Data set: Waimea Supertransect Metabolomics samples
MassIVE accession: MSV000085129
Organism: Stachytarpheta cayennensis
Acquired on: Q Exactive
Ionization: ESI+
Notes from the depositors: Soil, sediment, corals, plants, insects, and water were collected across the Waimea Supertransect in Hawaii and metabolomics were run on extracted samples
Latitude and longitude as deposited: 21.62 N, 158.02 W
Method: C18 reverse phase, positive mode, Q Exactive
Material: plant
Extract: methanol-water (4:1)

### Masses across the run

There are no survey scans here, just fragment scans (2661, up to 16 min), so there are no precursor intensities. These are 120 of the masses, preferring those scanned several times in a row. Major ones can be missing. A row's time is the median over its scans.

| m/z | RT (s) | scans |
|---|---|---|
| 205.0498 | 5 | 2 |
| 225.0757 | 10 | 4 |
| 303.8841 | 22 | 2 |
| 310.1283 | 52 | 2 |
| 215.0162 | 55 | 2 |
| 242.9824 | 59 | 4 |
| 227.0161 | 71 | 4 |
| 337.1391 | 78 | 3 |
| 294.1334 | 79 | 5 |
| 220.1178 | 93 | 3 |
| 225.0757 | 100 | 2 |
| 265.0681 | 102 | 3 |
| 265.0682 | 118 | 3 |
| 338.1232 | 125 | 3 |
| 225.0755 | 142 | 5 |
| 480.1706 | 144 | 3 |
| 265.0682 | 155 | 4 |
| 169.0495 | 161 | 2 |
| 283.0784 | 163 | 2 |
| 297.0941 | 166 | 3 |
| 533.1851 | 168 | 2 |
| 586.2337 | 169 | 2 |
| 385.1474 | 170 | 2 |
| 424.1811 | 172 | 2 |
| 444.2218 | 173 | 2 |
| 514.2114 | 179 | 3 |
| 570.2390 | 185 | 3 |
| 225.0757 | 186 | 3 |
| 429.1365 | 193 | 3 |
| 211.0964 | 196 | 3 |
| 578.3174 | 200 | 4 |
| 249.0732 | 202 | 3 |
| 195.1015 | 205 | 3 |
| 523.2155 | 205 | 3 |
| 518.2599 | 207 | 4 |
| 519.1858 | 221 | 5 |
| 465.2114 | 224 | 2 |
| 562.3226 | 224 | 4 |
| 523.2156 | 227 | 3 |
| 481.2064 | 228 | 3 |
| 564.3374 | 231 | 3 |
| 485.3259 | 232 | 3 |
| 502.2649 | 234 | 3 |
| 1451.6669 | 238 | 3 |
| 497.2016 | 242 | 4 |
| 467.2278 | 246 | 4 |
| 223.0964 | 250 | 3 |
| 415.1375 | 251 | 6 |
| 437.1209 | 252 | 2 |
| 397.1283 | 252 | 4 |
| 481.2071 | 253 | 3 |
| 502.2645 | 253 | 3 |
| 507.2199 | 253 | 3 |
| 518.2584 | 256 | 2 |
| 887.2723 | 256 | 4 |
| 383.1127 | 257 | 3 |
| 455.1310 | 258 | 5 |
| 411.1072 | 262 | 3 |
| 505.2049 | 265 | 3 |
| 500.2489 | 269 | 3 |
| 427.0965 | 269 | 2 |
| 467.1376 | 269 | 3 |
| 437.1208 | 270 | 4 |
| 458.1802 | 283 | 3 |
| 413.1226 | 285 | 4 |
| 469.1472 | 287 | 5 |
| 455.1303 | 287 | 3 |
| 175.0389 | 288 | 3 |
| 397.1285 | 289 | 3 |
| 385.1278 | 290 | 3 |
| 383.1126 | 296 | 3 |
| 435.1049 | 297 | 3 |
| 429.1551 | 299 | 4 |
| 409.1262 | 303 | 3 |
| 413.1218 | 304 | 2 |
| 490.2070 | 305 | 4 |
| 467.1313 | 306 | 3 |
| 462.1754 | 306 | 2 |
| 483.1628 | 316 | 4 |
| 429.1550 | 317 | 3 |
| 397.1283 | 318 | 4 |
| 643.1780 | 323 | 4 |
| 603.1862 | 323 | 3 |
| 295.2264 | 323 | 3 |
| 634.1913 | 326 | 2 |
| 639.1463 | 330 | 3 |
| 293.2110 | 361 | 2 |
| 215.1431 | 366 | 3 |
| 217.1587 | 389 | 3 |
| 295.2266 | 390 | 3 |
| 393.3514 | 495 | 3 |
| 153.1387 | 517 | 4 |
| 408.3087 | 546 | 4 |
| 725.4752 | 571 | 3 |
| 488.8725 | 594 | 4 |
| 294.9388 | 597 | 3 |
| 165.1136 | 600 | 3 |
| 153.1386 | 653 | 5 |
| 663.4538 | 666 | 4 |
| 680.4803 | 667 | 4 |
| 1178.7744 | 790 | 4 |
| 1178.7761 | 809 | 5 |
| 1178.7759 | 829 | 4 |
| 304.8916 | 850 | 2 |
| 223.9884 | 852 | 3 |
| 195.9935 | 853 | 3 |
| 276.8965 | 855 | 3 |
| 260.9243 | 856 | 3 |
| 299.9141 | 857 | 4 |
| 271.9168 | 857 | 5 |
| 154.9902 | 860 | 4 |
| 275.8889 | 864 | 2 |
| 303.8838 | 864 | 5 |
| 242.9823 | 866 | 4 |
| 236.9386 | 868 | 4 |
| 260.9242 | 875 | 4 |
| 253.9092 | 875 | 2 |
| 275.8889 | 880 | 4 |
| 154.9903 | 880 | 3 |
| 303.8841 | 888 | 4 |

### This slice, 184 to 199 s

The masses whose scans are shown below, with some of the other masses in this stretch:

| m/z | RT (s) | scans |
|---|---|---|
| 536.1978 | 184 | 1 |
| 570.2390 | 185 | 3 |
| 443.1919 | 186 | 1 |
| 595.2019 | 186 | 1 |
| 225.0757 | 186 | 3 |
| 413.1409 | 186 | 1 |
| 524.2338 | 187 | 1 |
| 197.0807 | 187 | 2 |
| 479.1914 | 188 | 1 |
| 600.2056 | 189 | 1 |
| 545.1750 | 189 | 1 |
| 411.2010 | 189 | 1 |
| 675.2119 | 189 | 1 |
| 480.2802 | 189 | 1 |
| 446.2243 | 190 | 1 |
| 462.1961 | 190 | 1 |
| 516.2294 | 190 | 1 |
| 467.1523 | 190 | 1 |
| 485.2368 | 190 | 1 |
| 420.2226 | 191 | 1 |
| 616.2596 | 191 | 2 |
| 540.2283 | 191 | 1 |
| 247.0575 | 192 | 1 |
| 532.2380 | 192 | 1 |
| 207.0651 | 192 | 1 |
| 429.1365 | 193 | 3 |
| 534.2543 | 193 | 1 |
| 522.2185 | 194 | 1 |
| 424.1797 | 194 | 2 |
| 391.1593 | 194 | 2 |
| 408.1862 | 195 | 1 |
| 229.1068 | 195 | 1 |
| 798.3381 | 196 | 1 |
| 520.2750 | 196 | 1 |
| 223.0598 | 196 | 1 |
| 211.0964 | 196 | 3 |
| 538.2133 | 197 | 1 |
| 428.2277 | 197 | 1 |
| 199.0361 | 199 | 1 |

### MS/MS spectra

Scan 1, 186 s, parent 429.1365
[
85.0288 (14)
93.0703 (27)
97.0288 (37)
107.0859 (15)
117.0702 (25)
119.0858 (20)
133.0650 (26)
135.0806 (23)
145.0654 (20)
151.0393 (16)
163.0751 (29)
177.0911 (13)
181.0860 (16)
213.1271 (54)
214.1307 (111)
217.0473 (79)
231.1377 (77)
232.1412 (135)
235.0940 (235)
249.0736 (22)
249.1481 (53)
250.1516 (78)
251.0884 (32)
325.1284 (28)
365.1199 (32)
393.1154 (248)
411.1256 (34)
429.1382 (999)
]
Likely formula C17H26O11 ([M+Na]+, ion C17H26NaO11+).
Fragment ions: 429.1382 = C17H26NaO11+ (precursor); 325.1284 = C16H21O7+; 249.1481 = C15H21O3+; 249.0736 = C11H14NaO5+; 235.0940 = C11H16NaO4+; 231.1377 = C15H19O2+; 217.0473 = C10H10NaO4+; 213.1271 = C15H17O+; 181.0860 = C10H13O3+; 177.0911 = C11H13O2+; 163.0751 = C10H11O2+; 151.0393 = C8H7O3+; 145.0654 = C10H9O+; 135.0806 = C9H11O+; 133.0650 = C9H9O+; 119.0858 = C9H11+; 117.0702 = C9H9+; 107.0859 = C8H11+; 97.0288 = C5H5O2+; 93.0703 = C7H9+; 85.0288 = C4H5O2+

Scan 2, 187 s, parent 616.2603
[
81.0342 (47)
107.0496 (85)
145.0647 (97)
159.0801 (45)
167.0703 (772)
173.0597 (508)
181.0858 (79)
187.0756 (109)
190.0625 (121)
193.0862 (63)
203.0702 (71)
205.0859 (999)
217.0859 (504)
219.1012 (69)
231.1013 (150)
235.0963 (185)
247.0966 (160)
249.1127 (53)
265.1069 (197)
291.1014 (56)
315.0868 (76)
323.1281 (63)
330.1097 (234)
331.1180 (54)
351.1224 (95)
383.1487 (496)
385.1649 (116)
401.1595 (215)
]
Likely formula C28H38O14 ([M+NH4]+, ion C28H42NO14+). Likely class: Lignan glycosides.
Fragment ions: 331.1180 = C18H19O6+; 330.1097 = C18H18O6+•; 323.1281 = C20H19O4+; 315.0868 = C17H15O6+; 291.1014 = C19H15O3+; 265.1069 = C14H17O5+; 249.1127 = C14H17O4+; 247.0966 = C14H15O4+; 235.0963 = C13H15O4+; 231.1013 = C14H15O3+; 219.1012 = C13H15O3+; 217.0859 = C13H13O3+; 205.0859 = C12H13O3+; 203.0702 = C12H11O3+; 193.0862 = C11H13O3+; 190.0625 = C11H10O3+•; 187.0756 = C12H11O2+; 181.0858 = C10H13O3+; 173.0597 = C11H9O2+; 167.0703 = C9H11O3+; 159.0801 = C11H11O+; 145.0647 = C10H9O+; 107.0496 = C7H7O+; 81.0342 = C5H5O+

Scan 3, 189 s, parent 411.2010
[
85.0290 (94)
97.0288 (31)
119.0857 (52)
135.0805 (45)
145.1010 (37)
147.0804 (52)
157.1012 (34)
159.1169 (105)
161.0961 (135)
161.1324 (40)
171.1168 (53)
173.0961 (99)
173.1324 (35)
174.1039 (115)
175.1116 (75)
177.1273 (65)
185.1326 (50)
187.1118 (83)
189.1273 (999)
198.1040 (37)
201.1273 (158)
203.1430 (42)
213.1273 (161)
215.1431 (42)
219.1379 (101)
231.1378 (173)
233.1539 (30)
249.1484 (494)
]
Likely formula C21H30O8 ([M+H]+, ion C21H31O8+).
Fragment ions: 249.1484 = C15H21O3+; 231.1378 = C15H19O2+; 219.1379 = C14H19O2+; 215.1431 = C15H19O+; 213.1273 = C15H17O+; 203.1430 = C14H19O+; 201.1273 = C14H17O+; 189.1273 = C13H17O+; 187.1118 = C13H15O+; 185.1326 = C14H17+; 177.1273 = C12H17O+; 175.1116 = C12H15O+; 174.1039 = C12H14O+•; 173.0961 = C12H13O+; 171.1168 = C13H15+; 161.0961 = C11H13O+; 159.1169 = C12H15+; 147.0804 = C10H11O+; 135.0805 = C9H11O+; 119.0857 = C9H11+; 85.0290 = C4H5O2+

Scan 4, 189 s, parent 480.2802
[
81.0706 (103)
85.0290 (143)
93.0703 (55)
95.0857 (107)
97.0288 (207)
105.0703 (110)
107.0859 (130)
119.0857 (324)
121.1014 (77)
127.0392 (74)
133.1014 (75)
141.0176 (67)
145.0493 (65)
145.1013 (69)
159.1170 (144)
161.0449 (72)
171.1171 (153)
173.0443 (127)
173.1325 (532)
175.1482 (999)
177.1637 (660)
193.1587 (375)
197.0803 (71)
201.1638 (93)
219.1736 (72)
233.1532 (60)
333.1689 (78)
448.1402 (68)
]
Ion formula probably C22H42NO10+.
Fragment ions: 233.1532 = C15H21O2+; 201.1638 = C15H21+; 197.0803 = C10H13O4+; 193.1587 = C13H21O+; 177.1637 = C13H21+; 175.1482 = C13H19+; 173.1325 = C13H17+; 173.0443 = C7H9O5+; 171.1171 = C13H15+; 161.0449 = C6H9O5+; 159.1170 = C12H15+; 145.1013 = C11H13+; 145.0493 = C6H9O4+; 141.0176 = C6H5O4+; 133.1014 = C10H13+; 127.0392 = C6H7O3+; 121.1014 = C9H13+; 119.0857 = C9H11+; 107.0859 = C8H11+; 105.0703 = C8H9+; 97.0288 = C5H5O2+; 95.0857 = C7H11+; 93.0703 = C7H9+; 85.0290 = C4H5O2+; 81.0706 = C6H9+

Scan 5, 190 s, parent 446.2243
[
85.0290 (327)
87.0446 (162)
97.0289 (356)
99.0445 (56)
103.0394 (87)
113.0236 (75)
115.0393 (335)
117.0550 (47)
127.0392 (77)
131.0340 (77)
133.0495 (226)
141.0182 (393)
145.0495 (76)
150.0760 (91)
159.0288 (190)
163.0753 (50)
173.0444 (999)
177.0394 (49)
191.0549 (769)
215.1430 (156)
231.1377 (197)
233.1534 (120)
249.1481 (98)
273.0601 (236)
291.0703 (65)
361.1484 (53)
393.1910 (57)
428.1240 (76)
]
Fragments with one fitting formula: 159.0288 C6H7O5+, 145.0495 C6H9O4+, 141.0182 C6H5O4+, 133.0495 C5H9O4+, 131.0340 C5H7O4+, 127.0392 C6H7O3+, 115.0393 C5H7O3+, 113.0236 C5H5O3+, 103.0394 C4H7O3+, 99.0445 C5H7O2+, 97.0289 C5H5O2+, 87.0446 C4H7O2+, 85.0290 C4H5O2+.

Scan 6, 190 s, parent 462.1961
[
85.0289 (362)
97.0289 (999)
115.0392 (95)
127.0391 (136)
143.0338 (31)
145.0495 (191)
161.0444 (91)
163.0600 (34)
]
Likely formula C20H28O11 ([M+NH4]+, ion C20H32NO11+). Likely class: Organooxygen compounds.
Fragment ions: 161.0444 = C6H9O5+; 145.0495 = C6H9O4+; 127.0391 = C6H7O3+; 115.0392 = C5H7O3+; 97.0289 = C5H5O2+; 85.0289 = C4H5O2+

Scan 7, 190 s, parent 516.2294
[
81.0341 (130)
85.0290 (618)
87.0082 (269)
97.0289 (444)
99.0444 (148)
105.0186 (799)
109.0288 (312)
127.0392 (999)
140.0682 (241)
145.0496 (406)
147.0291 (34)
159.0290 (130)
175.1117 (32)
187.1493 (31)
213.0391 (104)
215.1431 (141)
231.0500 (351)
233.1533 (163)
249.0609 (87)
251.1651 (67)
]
Likely formula C20H34O14 ([M+NH4]+, ion C20H38NO14+).
Fragment ions: 251.1651 = C15H23O3+; 249.0609 = C9H13O8+; 233.1533 = C15H21O2+; 231.0500 = C9H11O7+; 215.1431 = C15H19O+; 213.0391 = C9H9O6+; 159.0290 = C6H7O5+; 145.0496 = C6H9O4+; 127.0392 = C6H7O3+; 109.0288 = C6H5O2+; 105.0186 = C3H5O4+; 99.0444 = C5H7O2+; 97.0289 = C5H5O2+; 87.0082 = C3H3O3+; 85.0290 = C4H5O2+; 81.0341 = C5H5O+

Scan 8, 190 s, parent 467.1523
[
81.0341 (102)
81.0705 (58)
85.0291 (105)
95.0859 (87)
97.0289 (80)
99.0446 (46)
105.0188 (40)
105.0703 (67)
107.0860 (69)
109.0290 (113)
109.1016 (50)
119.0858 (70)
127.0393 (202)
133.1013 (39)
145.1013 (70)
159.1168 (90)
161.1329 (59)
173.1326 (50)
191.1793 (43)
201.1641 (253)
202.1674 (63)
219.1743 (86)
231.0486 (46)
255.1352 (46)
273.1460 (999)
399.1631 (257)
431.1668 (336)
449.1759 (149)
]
Elutes with scan 6, and the two masses fit one molecule, C20H28O11, as [M+NH4]+ there and [M+Na]+ here. So this ion is probably C20H28NaO11+.
Fragment ions: 273.1460 = C15H22NaO3+; 255.1352 = C15H20NaO2+; 231.0486 = C7H12NaO7+; 219.1743 = C15H23O+; 201.1641 = C15H21+; 191.1793 = C14H23+; 173.1326 = C13H17+; 161.1329 = C12H17+; 159.1168 = C12H15+; 145.1013 = C11H13+; 127.0393 = C6H7O3+; 119.0858 = C9H11+; 109.1016 = C8H13+; 109.0290 = C6H5O2+; 107.0860 = C8H11+; 105.0703 = C8H9+; 99.0446 = C5H7O2+; 97.0289 = C5H5O2+; 95.0859 = C7H11+; 85.0291 = C4H5O2+; 81.0705 = C6H9+; 81.0341 = C5H5O+

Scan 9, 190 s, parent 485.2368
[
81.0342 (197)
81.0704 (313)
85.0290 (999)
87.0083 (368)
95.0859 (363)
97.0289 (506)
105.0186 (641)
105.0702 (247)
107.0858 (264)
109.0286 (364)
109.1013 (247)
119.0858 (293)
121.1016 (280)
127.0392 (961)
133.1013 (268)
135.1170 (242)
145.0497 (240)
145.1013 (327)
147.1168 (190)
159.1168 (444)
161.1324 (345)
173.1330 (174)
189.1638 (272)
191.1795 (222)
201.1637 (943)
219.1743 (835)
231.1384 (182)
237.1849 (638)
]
Candidate ion formulas, none certain: C24H37O10+, score 0.26. Neutral losses: C12H20O10 to 161.1324. Fragments with one fitting formula: 173.1330 C13H17+, 161.1324 C12H17+, 159.1168 C12H15+, 147.1168 C11H15+, 145.1013 C11H13+, 145.0497 C6H9O4+, 135.1170 C10H15+, 133.1013 C10H13+, 127.0392 C6H7O3+, 121.1016 C9H13+, 119.0858 C9H11+, 109.1013 C8H13+, 109.0286 C6H5O2+, 107.0858 C8H11+, 105.0702 C8H9+, 105.0186 C3H5O4+, 97.0289 C5H5O2+, 95.0859 C7H11+, 87.0083 C3H3O3+, 85.0290 C4H5O2+, 81.0704 C6H9+.

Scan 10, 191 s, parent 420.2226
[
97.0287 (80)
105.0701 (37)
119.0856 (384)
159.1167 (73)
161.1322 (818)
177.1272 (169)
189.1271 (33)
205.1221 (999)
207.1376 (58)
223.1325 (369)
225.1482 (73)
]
Likely formula C19H30O9 ([M+NH4]+, ion C19H34NO9+).
Fragment ions: 225.1482 = C13H21O3+; 223.1325 = C13H19O3+; 207.1376 = C13H19O2+; 205.1221 = C13H17O2+; 177.1272 = C12H17O+; 161.1322 = C12H17+; 159.1167 = C12H15+; 119.0856 = C9H11+; 97.0287 = C5H5O2+

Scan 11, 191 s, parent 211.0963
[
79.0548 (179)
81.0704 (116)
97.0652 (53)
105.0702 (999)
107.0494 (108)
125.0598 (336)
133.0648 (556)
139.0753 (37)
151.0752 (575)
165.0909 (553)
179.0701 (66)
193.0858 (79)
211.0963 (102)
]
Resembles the [M+H]+ spectrum of 1-acetyl-2,4-dimethoxybenzene (COc1ccc(C(C)=O)c(OC)c1, m/z 181.0859); the precursor differs by +CH2O. Likely C11H14O4, observed as [M+H]+. The formula is firmer than the structure.
Fragment ions: 211.0963 = C11H15O4+ (precursor); 193.0858 = C11H13O3+; 165.0909 = C10H13O2+; 151.0752 = C9H11O2+; 139.0753 = C8H11O2+; 133.0648 = C9H9O+; 125.0598 = C7H9O2+; 107.0494 = C7H7O+; 105.0702 = C8H9+; 79.0548 = C6H7+

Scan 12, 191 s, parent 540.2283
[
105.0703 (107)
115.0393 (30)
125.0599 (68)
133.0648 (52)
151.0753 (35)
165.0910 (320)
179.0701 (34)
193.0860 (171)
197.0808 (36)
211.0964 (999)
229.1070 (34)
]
Likely formula C22H34O14 ([M+NH4]+, ion C22H38NO14+). Likely class: Prenol lipids.
Fragment ions: 211.0964 = C11H15O4+; 193.0860 = C11H13O3+; 165.0910 = C10H13O2+; 133.0648 = C9H9O+; 125.0599 = C7H9O2+; 105.0703 = C8H9+

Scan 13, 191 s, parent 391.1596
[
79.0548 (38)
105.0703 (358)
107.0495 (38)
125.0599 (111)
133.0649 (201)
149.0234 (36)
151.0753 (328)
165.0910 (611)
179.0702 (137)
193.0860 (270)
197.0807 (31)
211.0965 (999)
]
Likely formula C17H26O10 ([M+H]+, ion C17H27O10+). Likely class: Prenol lipids.
Fragment ions: 211.0965 = C11H15O4+; 193.0860 = C11H13O3+; 179.0702 = C10H11O3+; 165.0910 = C10H13O2+; 151.0753 = C9H11O2+; 133.0649 = C9H9O+; 125.0599 = C7H9O2+; 105.0703 = C8H9+
Structure candidates for C17H26O10 [M+H]+, most likely first: 0.17 Mussaenoside, COC(=O)C1=COC(OC2OC(CO)C(O)C(O)C2O)C2C1CCC2(C)O; 0.08 COC(=O)C1COC(OC2OC(CO)C(O)C(O)C2O)C2C(CO)=CCC12; 0.05 COC(=O)C1COC(=O)C2C(C)CC(OC3OC(CO)C(O)C(O)C3O)C12; 0.05 COC(=O)C1=COC(OCC2OC(O)C(O)C(O)C2O)C2C1CCC2(C)O; 0.65 none of these

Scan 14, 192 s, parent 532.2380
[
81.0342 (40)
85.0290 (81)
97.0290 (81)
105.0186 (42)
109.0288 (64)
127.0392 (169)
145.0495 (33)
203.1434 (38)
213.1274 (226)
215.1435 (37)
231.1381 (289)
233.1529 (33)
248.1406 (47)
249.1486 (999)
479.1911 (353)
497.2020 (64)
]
Ion formula probably C24H38NO12+.
Fragment ions: 497.2020 = C24H33O11+; 479.1911 = C24H31O10+; 249.1486 = C15H21O3+; 231.1381 = C15H19O2+; 213.1274 = C15H17O+; 127.0392 = C6H7O3+; 109.0288 = C6H5O2+; 105.0186 = C3H5O4+; 97.0290 = C5H5O2+; 85.0290 = C4H5O2+

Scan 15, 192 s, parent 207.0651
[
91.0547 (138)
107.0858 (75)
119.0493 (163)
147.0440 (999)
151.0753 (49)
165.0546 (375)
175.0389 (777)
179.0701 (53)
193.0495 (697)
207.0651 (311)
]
The ion is C11H11O4+.
Fragment ions: 207.0651 = C11H11O4+ (precursor); 193.0495 = C10H9O4+; 179.0701 = C10H11O3+; 175.0389 = C10H7O3+; 165.0546 = C9H9O3+; 151.0753 = C9H11O2+; 147.0440 = C9H7O2+; 119.0493 = C8H7O+; 107.0858 = C8H11+; 91.0547 = C7H7+

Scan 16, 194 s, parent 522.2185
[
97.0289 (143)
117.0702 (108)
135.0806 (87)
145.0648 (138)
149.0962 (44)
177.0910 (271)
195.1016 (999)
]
Likely formula C22H32O13 ([M+NH4]+, ion C22H36NO13+). Likely class: Prenol lipids.
Fragment ions: 195.1016 = C11H15O3+; 177.0910 = C11H13O2+; 149.0962 = C10H13O+; 145.0648 = C10H9O+; 135.0806 = C9H11O+; 117.0702 = C9H9+; 97.0289 = C5H5O2+

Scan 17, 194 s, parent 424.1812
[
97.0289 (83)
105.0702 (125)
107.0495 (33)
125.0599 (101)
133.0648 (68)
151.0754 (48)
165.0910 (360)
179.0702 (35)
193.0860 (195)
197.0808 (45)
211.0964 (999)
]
Elutes with scan 1, and together they fit one molecule, C17H26O11, as [M+Na]+ there and [M+NH4]+ here. So this ion is probably C17H30NO11+.
Fragment ions: 211.0964 = C11H15O4+; 197.0808 = C10H13O4+; 193.0860 = C11H13O3+; 165.0910 = C10H13O2+; 151.0754 = C9H11O2+; 133.0648 = C9H9O+; 125.0599 = C7H9O2+; 105.0702 = C8H9+; 97.0289 = C5H5O2+

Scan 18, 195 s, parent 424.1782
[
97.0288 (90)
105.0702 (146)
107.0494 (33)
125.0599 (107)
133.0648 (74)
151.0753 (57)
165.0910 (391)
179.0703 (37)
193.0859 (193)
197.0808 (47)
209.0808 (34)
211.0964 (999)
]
Elutes with scan 1, and the two masses fit one molecule, C17H26O11, as [M+Na]+ there and [M+NH4]+ here. Going by this scan only: Candidate ion formulas, none certain: C21H30NO6S+, score 0.21. Fragments with one fitting formula: 125.0599 C7H9O2+, 105.0702 C8H9+, 97.0288 C5H5O2+.

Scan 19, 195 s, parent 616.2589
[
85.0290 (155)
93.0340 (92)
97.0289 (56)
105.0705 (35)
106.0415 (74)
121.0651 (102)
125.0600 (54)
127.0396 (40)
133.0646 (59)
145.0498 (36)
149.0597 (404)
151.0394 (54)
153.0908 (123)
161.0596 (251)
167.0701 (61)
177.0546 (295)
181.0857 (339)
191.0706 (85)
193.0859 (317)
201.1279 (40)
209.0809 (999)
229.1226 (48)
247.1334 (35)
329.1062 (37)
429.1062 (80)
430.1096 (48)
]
[M+NH4]+ of C28H38O14; a weak lead is COc1cc(C=CCO)cc(OC)c1OC(CO)C(O)c1cc(OC)c(OC2OC(CO)C(O)C(O)C2O)c(OC)c1 or something close to it. Likely class: Lignan glycosides.
Fragment ions: 229.1226 = C15H17O2+; 209.0809 = C11H13O4+; 193.0859 = C11H13O3+; 191.0706 = C11H11O3+; 181.0857 = C10H13O3+; 177.0546 = C10H9O3+; 167.0701 = C9H11O3+; 161.0596 = C10H9O2+; 153.0908 = C9H13O2+; 151.0394 = C8H7O3+; 149.0597 = C9H9O2+; 133.0646 = C9H9O+; 125.0600 = C7H9O2+; 121.0651 = C8H9O+; 97.0289 = C5H5O2+; 93.0340 = C6H5O+; 85.0290 = C4H5O2+
Structure candidates for C28H38O14 [M+NH4]+, most likely first: 0.11 COc1cc(C=CCO)cc(OC)c1OC(CO)C(O)c1cc(OC)c(OC2OC(CO)C(O)C(O)C2O)c(OC)c1; 0.09 COc1cc(C(O)C(COC2OC(CO)C(O)C(O)C2O)Oc2c(OC)cc(C=CCO)cc2OC)cc(OC)c1O; 0.04 COc1cc(C(O)C(CO)Oc2c(OC)cc(C=CCOC3OC(CO)C(O)C(O)C3O)cc2OC)cc(OC)c1O; 0.03 COc1cc(C(O)C(COC2C(O)OC(CO)C(O)C2O)Oc2c(OC)cc(C=CCO)cc2OC)cc(OC)c1O; 0.73 none of these

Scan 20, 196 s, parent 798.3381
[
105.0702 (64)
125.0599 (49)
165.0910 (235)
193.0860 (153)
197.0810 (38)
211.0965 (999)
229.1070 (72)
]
Appears at about the same time as scan 13, and the two masses fit one molecule, C17H26O10, as [M+H]+ there and [2M+NH4]+ here. Going by this scan only: Ion formula probably C32H57NNaO20+. This ion alone may not settle the call.
Fragment ions: 229.1070 = C11H17O5+; 211.0965 = C11H15O4+; 193.0860 = C11H13O3+; 165.0910 = C10H13O2+; 125.0599 = C7H9O2+; 105.0702 = C8H9+

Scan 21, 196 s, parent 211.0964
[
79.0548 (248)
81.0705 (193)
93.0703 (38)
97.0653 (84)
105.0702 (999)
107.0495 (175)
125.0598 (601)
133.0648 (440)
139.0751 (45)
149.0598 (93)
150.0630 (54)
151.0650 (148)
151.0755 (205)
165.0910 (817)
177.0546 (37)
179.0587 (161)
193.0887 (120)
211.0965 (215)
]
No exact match. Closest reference: 1-acetyl-2,4-dimethoxybenzene, COc1ccc(C(C)=O)c(OC)c1 ([M+H]+ 181.0859), shifted by +30.0106 (+CH2O). So [M+H]+ of C11H14O4. The formula is firmer than the structure.
Fragment ions: 211.0965 = C11H15O4+ (precursor); 177.0546 = C10H9O3+; 165.0910 = C10H13O2+; 151.0755 = C9H11O2+; 149.0598 = C9H9O2+; 139.0751 = C8H11O2+; 133.0648 = C9H9O+; 125.0598 = C7H9O2+; 107.0495 = C7H7O+; 105.0702 = C8H9+; 93.0703 = C7H9+; 79.0548 = C6H7+

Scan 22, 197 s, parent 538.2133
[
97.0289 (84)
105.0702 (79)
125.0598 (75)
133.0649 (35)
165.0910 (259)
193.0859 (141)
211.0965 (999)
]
Likely formula C22H32O14 ([M+NH4]+, ion C22H36NO14+). Likely class: Prenol lipids.
Fragment ions: 211.0965 = C11H15O4+; 193.0859 = C11H13O3+; 165.0910 = C10H13O2+; 125.0598 = C7H9O2+; 105.0702 = C8H9+; 97.0289 = C5H5O2+

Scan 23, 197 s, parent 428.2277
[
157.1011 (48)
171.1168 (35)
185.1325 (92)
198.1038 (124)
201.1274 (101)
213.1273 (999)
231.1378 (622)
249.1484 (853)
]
[M+NH4]+ of C21H30O8; a weak lead is Pteroside D, Cc1cc2c(c(C)c1CCOC1OC(CO)C(O)C(O)C1O)C(=O)C(C)(C)C2O or something close to it.
Fragment ions: 249.1484 = C15H21O3+; 231.1378 = C15H19O2+; 213.1273 = C15H17O+; 201.1274 = C14H17O+; 198.1038 = C14H14O+•; 185.1325 = C14H17+; 157.1011 = C12H13+
Structure candidates for C21H30O8 [M+NH4]+, most likely first: 0.31 Pteroside D, Cc1cc2c(c(C)c1CCOC1OC(CO)C(O)C(O)C1O)C(=O)C(C)(C)C2O; 0.24 Pteroside A, Cc1cc2c(c(C)c1CCOC1OC(CO)C(O)C(O)C1O)C(=O)C(C)(CO)C2; 0.04 Cc1cc2c(c(CO)c1CCOC1OC(CO)C(O)C(O)C1O)C(=O)C(C)C2C; 0.41 none of these

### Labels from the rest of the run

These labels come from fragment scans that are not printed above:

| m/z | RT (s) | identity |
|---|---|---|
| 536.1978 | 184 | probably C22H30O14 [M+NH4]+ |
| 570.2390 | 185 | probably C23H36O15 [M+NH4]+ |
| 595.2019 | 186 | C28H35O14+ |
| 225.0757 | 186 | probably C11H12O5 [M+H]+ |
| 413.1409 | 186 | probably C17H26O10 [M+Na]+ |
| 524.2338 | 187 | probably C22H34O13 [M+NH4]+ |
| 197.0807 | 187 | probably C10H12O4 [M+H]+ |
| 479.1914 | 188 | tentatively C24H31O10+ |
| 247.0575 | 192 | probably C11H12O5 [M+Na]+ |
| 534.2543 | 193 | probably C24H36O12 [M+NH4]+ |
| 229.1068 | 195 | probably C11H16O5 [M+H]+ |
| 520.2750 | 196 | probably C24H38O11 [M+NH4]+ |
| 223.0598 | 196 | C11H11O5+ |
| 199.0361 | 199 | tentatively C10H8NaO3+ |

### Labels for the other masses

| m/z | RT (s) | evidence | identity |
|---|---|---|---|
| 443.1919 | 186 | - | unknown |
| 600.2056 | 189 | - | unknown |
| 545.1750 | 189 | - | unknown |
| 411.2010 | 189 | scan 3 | probably C21H30O8 [M+H]+ |
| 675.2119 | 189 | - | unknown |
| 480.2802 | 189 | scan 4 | tentatively C22H42NO10+ |
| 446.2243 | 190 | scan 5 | unknown |
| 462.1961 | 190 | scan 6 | probably C20H28O11 [M+NH4]+ |
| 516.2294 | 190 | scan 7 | probably C20H34O14 [M+NH4]+ |
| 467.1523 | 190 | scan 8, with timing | probably [M+Na]+ of the molecule that gives 462.1961 (C20H28O11) |
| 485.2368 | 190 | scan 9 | unknown |
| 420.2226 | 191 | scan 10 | probably C19H30O9 [M+NH4]+ |
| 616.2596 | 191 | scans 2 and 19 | tentatively COc1cc(C=CCO)cc(OC)c1OC(CO)C(O)c1cc(OC)c(OC2OC(CO)C(O)C(O)C2O)c(OC)c1 or an isomer, C28H38O14 [M+NH4]+ |
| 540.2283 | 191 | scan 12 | probably C22H34O14 [M+NH4]+ |
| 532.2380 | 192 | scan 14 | tentatively C24H38NO12+ |
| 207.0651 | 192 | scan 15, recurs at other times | C11H11O4+ (perhaps background, or a peak's tail) |
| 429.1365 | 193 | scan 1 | probably C17H26O11 [M+Na]+ |
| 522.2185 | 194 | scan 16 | probably C22H32O13 [M+NH4]+ |
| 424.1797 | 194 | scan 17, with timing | probably [M+NH4]+ of the molecule that gives 429.1365 (C17H26O11) |
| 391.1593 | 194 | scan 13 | probably C17H26O10 [M+H]+ |
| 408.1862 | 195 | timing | probably [M+NH4]+ of the molecule that gives 391.1593 (C17H26O10) |
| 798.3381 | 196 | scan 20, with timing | tentatively C32H57NNaO20+, though it may just be [2M+NH4]+ of the molecule that gives 391.1593 (C17H26O10) |
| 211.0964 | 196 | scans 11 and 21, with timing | probably [M+H-H2O]+ of the molecule that gives 229.1068 (C11H16O5) |
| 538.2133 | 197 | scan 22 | probably C22H32O14 [M+NH4]+ |
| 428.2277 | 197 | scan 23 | tentatively Pteroside D or an isomer, C21H30O8 [M+NH4]+ |

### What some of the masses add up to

- At 190 s, 2 masses probably come from one molecule, C20H28O11: 462.1961 [M+NH4]+ and 467.1523 [M+Na]+.
- At 193 s, 2 masses probably come from one molecule, C17H26O11: 429.1365 [M+Na]+ and 424.1797 [M+NH4]+.
- At 194 s, 2 masses probably come from one molecule, C17H26O10: 391.1593 [M+H]+ and 408.1862 [M+NH4]+.
- At 195 s, 2 masses probably come from one molecule, C11H16O5: 229.1068 [M+H]+ and 211.0964 [M+H-H2O]+.